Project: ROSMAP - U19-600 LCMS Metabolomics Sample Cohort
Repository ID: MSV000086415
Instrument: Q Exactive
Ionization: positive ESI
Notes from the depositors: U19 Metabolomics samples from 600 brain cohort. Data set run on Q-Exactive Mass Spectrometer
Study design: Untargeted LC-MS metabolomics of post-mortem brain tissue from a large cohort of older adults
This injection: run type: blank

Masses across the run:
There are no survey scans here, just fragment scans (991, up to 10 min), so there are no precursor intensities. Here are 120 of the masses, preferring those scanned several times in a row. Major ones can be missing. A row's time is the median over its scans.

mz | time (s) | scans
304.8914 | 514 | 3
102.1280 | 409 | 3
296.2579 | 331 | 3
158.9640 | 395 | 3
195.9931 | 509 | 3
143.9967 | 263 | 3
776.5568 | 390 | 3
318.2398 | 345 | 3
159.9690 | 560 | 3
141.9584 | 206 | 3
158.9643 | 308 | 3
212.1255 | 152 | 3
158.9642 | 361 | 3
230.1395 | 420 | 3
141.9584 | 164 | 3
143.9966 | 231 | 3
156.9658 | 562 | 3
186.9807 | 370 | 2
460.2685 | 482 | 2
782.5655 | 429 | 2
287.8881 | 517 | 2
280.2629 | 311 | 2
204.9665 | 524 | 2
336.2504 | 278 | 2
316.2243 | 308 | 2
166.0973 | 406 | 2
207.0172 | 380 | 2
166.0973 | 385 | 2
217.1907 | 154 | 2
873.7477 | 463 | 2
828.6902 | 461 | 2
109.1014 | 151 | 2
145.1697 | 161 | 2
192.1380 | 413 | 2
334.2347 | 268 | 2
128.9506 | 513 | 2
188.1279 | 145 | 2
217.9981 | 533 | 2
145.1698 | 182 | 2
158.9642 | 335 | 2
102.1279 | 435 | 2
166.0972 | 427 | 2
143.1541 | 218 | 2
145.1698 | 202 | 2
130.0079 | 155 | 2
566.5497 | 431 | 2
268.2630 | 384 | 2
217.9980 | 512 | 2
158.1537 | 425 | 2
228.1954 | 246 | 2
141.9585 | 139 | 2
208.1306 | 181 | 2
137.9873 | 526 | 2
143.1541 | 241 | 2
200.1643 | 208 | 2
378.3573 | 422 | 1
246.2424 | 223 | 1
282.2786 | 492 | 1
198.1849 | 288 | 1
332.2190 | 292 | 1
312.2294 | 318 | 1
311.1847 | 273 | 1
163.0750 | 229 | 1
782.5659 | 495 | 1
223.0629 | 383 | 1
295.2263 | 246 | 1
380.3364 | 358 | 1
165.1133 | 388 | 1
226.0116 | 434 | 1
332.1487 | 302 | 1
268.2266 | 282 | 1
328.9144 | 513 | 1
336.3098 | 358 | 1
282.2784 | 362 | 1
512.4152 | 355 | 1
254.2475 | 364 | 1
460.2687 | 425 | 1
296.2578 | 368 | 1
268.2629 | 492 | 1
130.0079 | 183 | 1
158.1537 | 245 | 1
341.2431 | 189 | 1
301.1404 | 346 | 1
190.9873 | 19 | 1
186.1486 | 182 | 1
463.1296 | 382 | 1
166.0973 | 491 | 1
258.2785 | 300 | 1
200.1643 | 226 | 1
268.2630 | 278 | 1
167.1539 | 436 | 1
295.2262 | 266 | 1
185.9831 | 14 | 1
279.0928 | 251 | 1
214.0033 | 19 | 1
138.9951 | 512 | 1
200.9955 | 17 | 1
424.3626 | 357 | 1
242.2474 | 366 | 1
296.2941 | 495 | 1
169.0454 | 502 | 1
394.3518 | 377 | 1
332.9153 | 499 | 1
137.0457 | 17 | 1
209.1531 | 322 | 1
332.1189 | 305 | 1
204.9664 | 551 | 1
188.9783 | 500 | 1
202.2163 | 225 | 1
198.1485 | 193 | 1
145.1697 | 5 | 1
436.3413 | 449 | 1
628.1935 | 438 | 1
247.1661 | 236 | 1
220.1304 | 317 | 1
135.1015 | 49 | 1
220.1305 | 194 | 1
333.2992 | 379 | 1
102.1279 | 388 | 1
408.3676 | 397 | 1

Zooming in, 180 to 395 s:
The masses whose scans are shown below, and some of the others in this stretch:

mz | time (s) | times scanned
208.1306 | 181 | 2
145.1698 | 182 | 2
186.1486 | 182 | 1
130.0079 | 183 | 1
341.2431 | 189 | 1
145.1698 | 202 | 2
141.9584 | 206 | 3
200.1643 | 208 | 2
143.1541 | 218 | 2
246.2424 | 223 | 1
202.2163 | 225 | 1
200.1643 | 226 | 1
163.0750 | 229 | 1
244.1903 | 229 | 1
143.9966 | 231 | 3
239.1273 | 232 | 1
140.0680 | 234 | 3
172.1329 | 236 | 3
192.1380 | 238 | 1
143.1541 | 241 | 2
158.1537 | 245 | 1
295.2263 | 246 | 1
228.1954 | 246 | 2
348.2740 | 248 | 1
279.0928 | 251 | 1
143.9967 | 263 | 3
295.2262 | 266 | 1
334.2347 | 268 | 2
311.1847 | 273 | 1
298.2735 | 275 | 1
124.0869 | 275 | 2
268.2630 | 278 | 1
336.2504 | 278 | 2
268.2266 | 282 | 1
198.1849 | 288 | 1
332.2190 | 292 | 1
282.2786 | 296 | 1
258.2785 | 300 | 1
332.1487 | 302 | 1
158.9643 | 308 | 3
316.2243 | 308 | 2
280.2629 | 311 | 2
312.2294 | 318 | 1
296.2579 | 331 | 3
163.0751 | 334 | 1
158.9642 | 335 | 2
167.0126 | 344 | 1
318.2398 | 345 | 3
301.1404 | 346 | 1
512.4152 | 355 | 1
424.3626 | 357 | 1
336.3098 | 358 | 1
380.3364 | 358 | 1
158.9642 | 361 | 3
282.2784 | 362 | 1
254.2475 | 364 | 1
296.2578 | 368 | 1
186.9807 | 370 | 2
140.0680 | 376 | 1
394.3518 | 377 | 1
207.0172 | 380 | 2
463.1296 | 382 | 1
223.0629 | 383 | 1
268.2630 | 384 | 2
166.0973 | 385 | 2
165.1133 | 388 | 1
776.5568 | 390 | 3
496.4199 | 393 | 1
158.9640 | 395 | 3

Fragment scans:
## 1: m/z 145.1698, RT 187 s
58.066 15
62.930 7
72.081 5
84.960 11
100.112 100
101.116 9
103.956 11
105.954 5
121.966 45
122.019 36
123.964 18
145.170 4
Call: Ion C8H21N2+, likely [M+H]+ of C8H20N2; structure open.

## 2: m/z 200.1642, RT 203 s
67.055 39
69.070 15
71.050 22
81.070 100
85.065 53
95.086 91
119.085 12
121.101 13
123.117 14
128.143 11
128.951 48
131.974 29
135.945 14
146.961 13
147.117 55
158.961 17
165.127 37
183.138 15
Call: The ion is C11H22NO2+. Estimated probability 0.96.
Fragment ions: m/z 183.138 C11H19O2+ loss of NH3; m/z 165.127 C11H17O+ loss of H2O + NH3; m/z 147.117 C11H15+ loss of 2 H2O + NH3; m/z 123.117 C9H15+ loss of C2H7NO2; m/z 121.101 C9H13+; m/z 119.085 C9H11+; m/z 95.086 C7H11+; m/z 85.065 C5H9O+; m/z 81.070 C6H9+; m/z 71.050 C4H7O+; m/z 69.070 C5H9+; m/z 67.055 C5H7+

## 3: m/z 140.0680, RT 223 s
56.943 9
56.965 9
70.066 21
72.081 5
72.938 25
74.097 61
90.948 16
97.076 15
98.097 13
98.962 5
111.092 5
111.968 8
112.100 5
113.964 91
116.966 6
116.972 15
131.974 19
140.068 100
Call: Unknown.

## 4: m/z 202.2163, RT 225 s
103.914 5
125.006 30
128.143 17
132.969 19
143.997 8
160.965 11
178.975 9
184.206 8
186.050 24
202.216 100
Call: Best ion formula, uncertain: C12H28NO+.

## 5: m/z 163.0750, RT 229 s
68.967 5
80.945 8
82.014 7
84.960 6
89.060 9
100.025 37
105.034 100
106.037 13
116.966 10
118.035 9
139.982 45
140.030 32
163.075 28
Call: The ion is C10H11O2+.

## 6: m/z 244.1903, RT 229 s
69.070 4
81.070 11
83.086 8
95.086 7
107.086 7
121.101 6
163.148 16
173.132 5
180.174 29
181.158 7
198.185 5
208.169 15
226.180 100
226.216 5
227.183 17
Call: Ion C13H26NO3+, likely [M+H]+ of C13H25NO3; structure open. Estimated probability 0.97.
Candidates for C13H25NO3 [M+H]+, with the chance of each: 13-amino-13-oxotridecanoic acid, NC(=O)CCCCCCCCCCCC(=O)O (in silico): 0.21; other: 0.79
Fragment ions: m/z 226.180 C13H24NO2+ loss of H2O; m/z 208.169 C13H22NO+ loss of 2 H2O; m/z 198.185 C12H24NO+ loss of CH2O2; m/z 181.158 C12H21O+ loss of CH5NO2; m/z 180.174 C12H22N+ loss of CH2O2 + H2O; m/z 173.132 C13H17+; m/z 163.148 C12H19+; m/z 121.101 C9H13+; m/z 107.086 C8H11+; m/z 95.086 C7H11+; m/z 83.086 C6H11+; m/z 81.070 C6H9+; m/z 69.070 C5H9+

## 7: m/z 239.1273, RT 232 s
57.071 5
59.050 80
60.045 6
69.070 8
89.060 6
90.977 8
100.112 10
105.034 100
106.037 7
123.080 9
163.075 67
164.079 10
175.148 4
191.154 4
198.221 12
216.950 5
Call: Ion C13H19O4+, likely [M+H]+ of C13H18O4; structure open. Estimated probability 0.97.
Candidates for C13H18O4 [M+H]+, with the chance of each: 1-(1-hydroxypropan-2-yloxy)propan-2-yl benzoate, CC(CO)OCC(C)OC(=O)c1ccccc1: 0.05; 3-(3-hydroxypropoxy)propyl benzoate, O=C(OCCCOCCCO)c1ccccc1: 0.04; 1-(2-hydroxypropoxy)propan-2-yl benzoate, CC(O)COCC(C)OC(=O)c1ccccc1: 0.03; other: 0.88
Fragment ions: m/z 163.075 C10H11O2+ loss of C3H8O2; m/z 123.080 C8H11O+; m/z 105.034 C7H5O+; m/z 89.060 C4H9O2+; m/z 69.070 C5H9+; m/z 59.050 C3H7O+; m/z 57.071 C4H9+

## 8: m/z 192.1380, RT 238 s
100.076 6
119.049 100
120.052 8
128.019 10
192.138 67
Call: The ion is C12H18NO+. Estimated probability 1.00. Likely class: Benzene and substituted derivatives.
Fragment ions: m/z 192.138 C12H18NO+ precursor; m/z 119.049 C8H7O+ loss of C4H11N; m/z 100.076 C5H10NO+ loss of C7H8

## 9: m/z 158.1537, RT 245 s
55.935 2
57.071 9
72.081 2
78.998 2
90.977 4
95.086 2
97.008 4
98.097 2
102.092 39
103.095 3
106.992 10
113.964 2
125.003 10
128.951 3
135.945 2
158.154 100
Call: The ion is C9H20NO+. Estimated probability 1.00.
Fragment ions: m/z 158.154 C9H20NO+ precursor; m/z 102.092 C5H12NO+ loss of C4H8; m/z 98.097 C6H12N+ loss of C3H8O; m/z 95.086 C7H11+; m/z 72.081 C4H10N+ loss of C5H10O; m/z 57.071 C4H9+

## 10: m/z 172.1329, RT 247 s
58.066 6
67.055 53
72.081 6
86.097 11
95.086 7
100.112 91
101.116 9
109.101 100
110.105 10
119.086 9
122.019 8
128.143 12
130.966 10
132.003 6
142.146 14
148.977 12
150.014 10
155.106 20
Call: The ion is C9H18NO2+. Estimated probability 1.00.
Fragment ions: m/z 155.106 C9H15O2+ loss of NH3; m/z 119.086 C9H11+ loss of 2 H2O + NH3; m/z 109.101 C8H13+ loss of CH5NO2; m/z 95.086 C7H11+ loss of C2H7NO2; m/z 67.055 C5H7+

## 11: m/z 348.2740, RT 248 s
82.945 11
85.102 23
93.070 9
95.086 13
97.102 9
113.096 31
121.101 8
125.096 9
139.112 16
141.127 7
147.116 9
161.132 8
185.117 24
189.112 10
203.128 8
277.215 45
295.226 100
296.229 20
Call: A weak lead: FA 18:1;O3, C18H34O5, [M+NH4]+. Estimated probability 0.56.
Fragment ions: m/z 295.226 C18H31O3+ loss of 2 H2O + NH3; m/z 277.215 C18H29O2+; m/z 203.128 C10H19O4+; m/z 189.112 C9H17O4+; m/z 185.117 C10H17O3+; m/z 161.132 C12H17+; m/z 147.116 C11H15+; m/z 141.127 C9H17O+; m/z 139.112 C9H15O+; m/z 125.096 C8H13O+; m/z 121.101 C9H13+; m/z 113.096 C7H13O+; m/z 97.102 C7H13+; m/z 95.086 C7H11+; m/z 93.070 C7H9+; m/z 85.102 C6H13+

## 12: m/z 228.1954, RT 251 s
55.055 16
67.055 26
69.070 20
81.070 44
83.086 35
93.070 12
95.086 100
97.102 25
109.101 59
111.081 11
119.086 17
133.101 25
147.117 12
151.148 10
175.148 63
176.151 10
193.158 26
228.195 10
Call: The ion is C13H26NO2+. Estimated probability 1.00. Likely class: Fatty Acyls.
Fragment ions: m/z 228.195 C13H26NO2+ precursor; m/z 193.158 C13H21O+ loss of H2O + NH3; m/z 175.148 C13H19+ loss of 2 H2O + NH3; m/z 151.148 C11H19+ loss of C2H7NO2; m/z 147.117 C11H15+; m/z 133.101 C10H13+; m/z 119.086 C9H11+; m/z 111.081 C7H11O+; m/z 109.101 C8H13+; m/z 97.102 C7H13+; m/z 95.086 C7H11+; m/z 93.070 C7H9+; m/z 83.086 C6H11+; m/z 81.070 C6H9+; m/z 69.070 C5H9+; m/z 67.055 C5H7+; m/z 55.055 C4H7+

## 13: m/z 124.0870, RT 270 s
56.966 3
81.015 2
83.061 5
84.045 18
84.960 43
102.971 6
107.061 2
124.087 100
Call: Best ion formula, uncertain: C6H10N3+. This spectrum alone may not be enough to confirm it.

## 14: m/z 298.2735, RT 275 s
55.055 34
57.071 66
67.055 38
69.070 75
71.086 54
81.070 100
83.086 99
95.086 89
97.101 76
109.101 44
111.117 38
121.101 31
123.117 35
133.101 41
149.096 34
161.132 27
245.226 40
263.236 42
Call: The ion is C18H36NO2+. Estimated probability 1.00.
Fragment ions: m/z 263.236 C18H31O+ loss of H2O + NH3; m/z 245.226 C18H29+ loss of 2 H2O + NH3; m/z 161.132 C12H17+; m/z 149.096 C10H13O+; m/z 133.101 C10H13+; m/z 123.117 C9H15+; m/z 121.101 C9H13+; m/z 111.117 C8H15+; m/z 109.101 C8H13+; m/z 97.101 C7H13+; m/z 95.086 C7H11+; m/z 83.086 C6H11+; m/z 81.070 C6H9+; m/z 71.086 C5H11+; m/z 69.070 C5H9+; m/z 67.055 C5H7+; m/z 57.071 C4H9+; m/z 55.055 C4H7+

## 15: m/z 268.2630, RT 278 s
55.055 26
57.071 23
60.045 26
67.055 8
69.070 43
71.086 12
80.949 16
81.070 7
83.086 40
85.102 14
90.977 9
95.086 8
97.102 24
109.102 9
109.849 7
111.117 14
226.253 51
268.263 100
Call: Ion C17H34NO+, likely [M+H]+ of C17H33NO; structure open. Estimated probability 0.76.
Candidates for C17H33NO [M+H]+, with the chance of each: N-[(E)-pentadec-2-enyl]acetamide, CCCCCCCCCCCCC=CCNC(C)=O: 0.26; other: 0.74
Fragment ions: m/z 268.263 C17H34NO+ precursor; m/z 226.253 C15H32N+ loss of C2H2O; m/z 111.117 C8H15+; m/z 109.102 C8H13+; m/z 97.102 C7H13+; m/z 95.086 C7H11+; m/z 85.102 C6H13+; m/z 83.086 C6H11+; m/z 81.070 C6H9+; m/z 71.086 C5H11+; m/z 69.070 C5H9+; m/z 67.055 C5H7+; m/z 60.045 C2H6NO+; m/z 57.071 C4H9+; m/z 55.055 C4H7+

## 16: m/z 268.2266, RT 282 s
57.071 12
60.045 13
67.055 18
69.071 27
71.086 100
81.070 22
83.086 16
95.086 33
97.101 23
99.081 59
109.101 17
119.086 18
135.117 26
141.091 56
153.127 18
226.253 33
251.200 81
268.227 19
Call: The ion is C16H30NO2+. Estimated probability 0.96.
Fragment ions: m/z 268.227 C16H30NO2+ precursor; m/z 251.200 C16H27O2+ loss of NH3; m/z 153.127 C10H17O+; m/z 141.091 C8H13O2+; m/z 135.117 C10H15+; m/z 119.086 C9H11+; m/z 109.101 C8H13+; m/z 99.081 C6H11O+; m/z 97.101 C7H13+; m/z 95.086 C7H11+; m/z 83.086 C6H11+; m/z 81.070 C6H9+; m/z 71.086 C5H11+; m/z 69.071 C5H9+; m/z 67.055 C5H7+; m/z 60.045 C2H6NO+; m/z 57.071 C4H9+

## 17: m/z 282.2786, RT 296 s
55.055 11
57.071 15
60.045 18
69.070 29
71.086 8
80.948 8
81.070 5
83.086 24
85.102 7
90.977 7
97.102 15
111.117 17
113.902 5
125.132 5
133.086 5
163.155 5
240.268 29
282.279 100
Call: The ion is C18H36NO+. Estimated probability 1.00.
Candidates, with the chance of each: N-[(E)-hexadec-2-enyl]acetamide, CCCCCCCCCCCCCC=CCNC(C)=O as [M+H]+: 0.26; N-[(2S,3R)-3-hydroxyhexadecan-2-yl]acetamide, CCCCCCCCCCCCCC(O)C(C)NC(C)=O as [M+H-H2O]+: 0.08; other: 0.66
Fragment ions: m/z 282.279 C18H36NO+ precursor; m/z 240.268 C16H34N+ loss of C2H2O; m/z 125.132 C9H17+; m/z 111.117 C8H15+; m/z 97.102 C7H13+; m/z 85.102 C6H13+; m/z 83.086 C6H11+; m/z 81.070 C6H9+; m/z 71.086 C5H11+; m/z 69.070 C5H9+; m/z 60.045 C2H6NO+; m/z 57.071 C4H9+; m/z 55.055 C4H7+

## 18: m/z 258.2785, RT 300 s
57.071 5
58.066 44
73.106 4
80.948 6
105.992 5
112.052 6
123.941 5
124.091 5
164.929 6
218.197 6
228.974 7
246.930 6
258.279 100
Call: Best ion formula, uncertain: C16H36NO+.

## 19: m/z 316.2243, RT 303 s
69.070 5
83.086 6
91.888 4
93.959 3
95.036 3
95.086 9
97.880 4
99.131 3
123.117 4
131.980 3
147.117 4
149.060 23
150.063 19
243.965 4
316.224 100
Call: The ion is C18H31NNaO2+. This ion alone may not settle the call. Estimated probability 0.98.
Fragment ions: m/z 316.224 C18H31NNaO2+ precursor; m/z 149.060 C9H9O2+; m/z 147.117 C11H15+; m/z 123.117 C9H15+; m/z 95.086 C7H11+; m/z 95.036 C5H5NO+•; m/z 83.086 C6H11+; m/z 69.070 C5H9+

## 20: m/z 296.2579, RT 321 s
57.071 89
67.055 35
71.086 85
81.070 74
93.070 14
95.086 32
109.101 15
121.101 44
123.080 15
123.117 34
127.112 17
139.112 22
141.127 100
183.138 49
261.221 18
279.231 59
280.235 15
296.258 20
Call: The ion is C18H34NO2+. Estimated probability 1.00.
Fragment ions: m/z 296.258 C18H34NO2+ precursor; m/z 279.231 C18H31O2+ loss of NH3; m/z 261.221 C18H29O+ loss of H2O + NH3; m/z 183.138 C11H19O2+; m/z 141.127 C9H17O+; m/z 139.112 C9H15O+; m/z 127.112 C8H15O+; m/z 123.117 C9H15+; m/z 123.080 C8H11O+; m/z 121.101 C9H13+; m/z 109.101 C8H13+; m/z 95.086 C7H11+; m/z 93.070 C7H9+; m/z 81.070 C6H9+; m/z 71.086 C5H11+; m/z 67.055 C5H7+; m/z 57.071 C4H9+

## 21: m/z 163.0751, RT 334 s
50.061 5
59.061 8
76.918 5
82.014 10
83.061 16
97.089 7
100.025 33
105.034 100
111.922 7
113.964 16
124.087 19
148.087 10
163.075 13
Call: The ion is C10H11O2+. May be an in-source fragment. Estimated probability 0.99.
Fragment ions: m/z 163.075 C10H11O2+ precursor; m/z 105.034 C7H5O+ loss of C3H6O

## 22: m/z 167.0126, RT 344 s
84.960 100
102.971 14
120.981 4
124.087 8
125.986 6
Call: Reads as calcium adduct ion (CaC5H7N2O2+). Estimated probability 0.89.

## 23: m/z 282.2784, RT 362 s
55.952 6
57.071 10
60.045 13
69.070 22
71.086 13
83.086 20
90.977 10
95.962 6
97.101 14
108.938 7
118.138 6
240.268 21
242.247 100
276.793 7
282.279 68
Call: The ion is C18H36NO+. Estimated probability 0.98.
Fragment ions: m/z 282.279 C18H36NO+ precursor; m/z 242.247 C15H32NO+ loss of C3H4; m/z 240.268 C16H34N+ loss of C2H2O; m/z 97.101 C7H13+; m/z 83.086 C6H11+; m/z 71.086 C5H11+; m/z 69.070 C5H9+; m/z 60.045 C2H6NO+; m/z 57.071 C4H9+

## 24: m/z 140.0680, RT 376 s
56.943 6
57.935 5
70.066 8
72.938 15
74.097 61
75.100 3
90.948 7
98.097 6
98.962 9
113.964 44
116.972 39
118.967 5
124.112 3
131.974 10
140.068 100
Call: No annotation.

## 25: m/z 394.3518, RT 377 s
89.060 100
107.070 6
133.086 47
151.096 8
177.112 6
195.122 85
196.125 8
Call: Ion C21H48NO5+, likely [M+NH4]+ of C21H44O5; structure open. Estimated probability 0.98.
Candidates for C21H44O5 [M+NH4]+, with the chance of each: 2-[2-[2-(2-tridecoxyethoxy)ethoxy]ethoxy]ethanol, CCCCCCCCCCCCCOCCOCCOCCOCCO: 0.13; 2-[2-[2-(2-tridecan-7-yloxyethoxy)ethoxy]ethoxy]ethanol, CCCCCCC(CCCCCC)OCCOCCOCCOCCO: 0.06; CCCCCCCCCCCC(C)OCCOCCOCCOCCO (in silico): 0.04; other: 0.77
Fragment ions: m/z 195.122 C8H19O5+; m/z 151.096 C6H15O4+; m/z 107.070 C4H11O3+

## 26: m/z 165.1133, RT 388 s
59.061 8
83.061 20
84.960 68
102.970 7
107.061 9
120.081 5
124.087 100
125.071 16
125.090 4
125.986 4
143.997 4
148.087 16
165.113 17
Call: The ion is C8H13N4+. This scan alone may not settle the call. Estimated probability 0.98.
Fragment ions: m/z 165.113 C8H13N4+ precursor; m/z 148.087 C8H10N3+ loss of NH3; m/z 124.087 C6H10N3+ loss of C2H3N; m/z 107.061 C6H7N2+ loss of C2H6N2; m/z 83.061 C4H7N2+ loss of C4H6N2; m/z 59.061 C2H7N2+

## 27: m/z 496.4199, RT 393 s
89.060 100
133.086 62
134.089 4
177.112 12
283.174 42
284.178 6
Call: Ion C26H58NO7+, likely [M+NH4]+ of C26H54O7; structure open. Estimated probability 0.91.
Fragment ions: m/z 283.174 C12H27O7+

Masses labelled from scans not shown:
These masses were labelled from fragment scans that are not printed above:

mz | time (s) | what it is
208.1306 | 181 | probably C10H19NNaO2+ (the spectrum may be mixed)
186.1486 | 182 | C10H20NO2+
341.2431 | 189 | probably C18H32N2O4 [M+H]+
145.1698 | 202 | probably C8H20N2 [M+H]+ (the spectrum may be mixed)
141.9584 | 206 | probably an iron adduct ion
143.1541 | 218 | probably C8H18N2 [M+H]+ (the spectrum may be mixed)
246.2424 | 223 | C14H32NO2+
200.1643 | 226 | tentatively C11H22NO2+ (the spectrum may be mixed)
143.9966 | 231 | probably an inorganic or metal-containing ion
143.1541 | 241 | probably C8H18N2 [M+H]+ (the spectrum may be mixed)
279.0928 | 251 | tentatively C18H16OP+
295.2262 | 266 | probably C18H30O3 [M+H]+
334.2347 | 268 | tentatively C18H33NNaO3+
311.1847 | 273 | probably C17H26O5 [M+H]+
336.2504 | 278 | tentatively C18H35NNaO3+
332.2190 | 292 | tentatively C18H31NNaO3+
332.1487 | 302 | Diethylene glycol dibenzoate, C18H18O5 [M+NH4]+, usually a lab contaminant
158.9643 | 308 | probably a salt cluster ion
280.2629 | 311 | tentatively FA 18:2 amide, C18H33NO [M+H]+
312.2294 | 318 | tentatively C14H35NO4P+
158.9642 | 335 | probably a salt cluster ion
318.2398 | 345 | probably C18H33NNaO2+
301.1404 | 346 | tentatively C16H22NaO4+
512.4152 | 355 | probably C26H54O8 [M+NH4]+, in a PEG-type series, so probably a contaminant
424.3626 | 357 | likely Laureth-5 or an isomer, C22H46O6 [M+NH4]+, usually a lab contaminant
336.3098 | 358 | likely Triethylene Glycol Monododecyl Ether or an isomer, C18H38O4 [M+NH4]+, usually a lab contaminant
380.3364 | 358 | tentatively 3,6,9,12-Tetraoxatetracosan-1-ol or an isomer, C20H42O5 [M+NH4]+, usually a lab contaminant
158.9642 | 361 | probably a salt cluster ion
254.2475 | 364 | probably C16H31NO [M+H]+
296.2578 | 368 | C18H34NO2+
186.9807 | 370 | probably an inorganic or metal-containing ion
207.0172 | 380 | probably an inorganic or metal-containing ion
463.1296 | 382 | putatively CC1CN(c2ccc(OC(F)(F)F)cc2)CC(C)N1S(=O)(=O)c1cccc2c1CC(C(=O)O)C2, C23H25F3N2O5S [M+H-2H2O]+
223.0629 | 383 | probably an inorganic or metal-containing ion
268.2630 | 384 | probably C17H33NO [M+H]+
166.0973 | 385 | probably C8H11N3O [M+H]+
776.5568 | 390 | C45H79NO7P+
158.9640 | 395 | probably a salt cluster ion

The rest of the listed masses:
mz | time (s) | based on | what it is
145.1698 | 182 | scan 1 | probably C8H20N2 [M+H]+
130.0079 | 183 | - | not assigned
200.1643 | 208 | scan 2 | C11H22NO2+
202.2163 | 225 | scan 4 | tentatively C12H28NO+
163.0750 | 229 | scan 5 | probably C10H11O2+
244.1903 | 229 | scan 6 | probably C13H25NO3 [M+H]+
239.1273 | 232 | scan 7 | probably C13H18O4 [M+H]+
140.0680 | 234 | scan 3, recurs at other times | not assigned (perhaps background, or a peak's tail)
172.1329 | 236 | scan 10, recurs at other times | C9H18NO2+ (perhaps background, or a peak's tail)
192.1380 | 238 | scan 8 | C12H18NO+
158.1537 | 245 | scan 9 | C9H20NO+
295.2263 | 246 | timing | probably [M+H-2H2O]+ of the molecule that gives 348.2740 (tentatively FA 18:1;O3)
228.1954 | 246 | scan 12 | C13H26NO2+
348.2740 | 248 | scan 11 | tentatively FA 18:1;O3, C18H34O5 [M+NH4]+
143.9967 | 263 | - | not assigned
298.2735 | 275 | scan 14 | C18H36NO2+
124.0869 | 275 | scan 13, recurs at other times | tentatively C6H10N3+ (perhaps background, or a peak's tail)
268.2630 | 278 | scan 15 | probably C17H33NO [M+H]+
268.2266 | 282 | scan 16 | C16H30NO2+
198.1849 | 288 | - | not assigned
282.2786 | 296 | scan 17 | C18H36NO+
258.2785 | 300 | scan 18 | tentatively C16H36NO+
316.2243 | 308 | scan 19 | probably C18H31NNaO2+
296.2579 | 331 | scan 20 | C18H34NO2+
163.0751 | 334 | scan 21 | C10H11O2+
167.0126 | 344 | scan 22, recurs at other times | probably a calcium adduct ion (perhaps background, or a peak's tail)
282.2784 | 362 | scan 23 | C18H36NO+
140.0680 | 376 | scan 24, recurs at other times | not assigned (perhaps background, or a peak's tail)
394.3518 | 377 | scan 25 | probably C21H44O5 [M+NH4]+, in a PEG-type series, so probably a contaminant
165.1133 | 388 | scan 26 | probably C8H13N4+
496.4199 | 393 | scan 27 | probably C26H54O7 [M+NH4]+, in a PEG-type series, so probably a contaminant

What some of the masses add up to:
- At 248 s, 2 masses probably come from one molecule, tentatively FA 18:1;O3 (C18H34O5): 348.2740 [M+NH4]+ and 295.2263 [M+H-2H2O]+.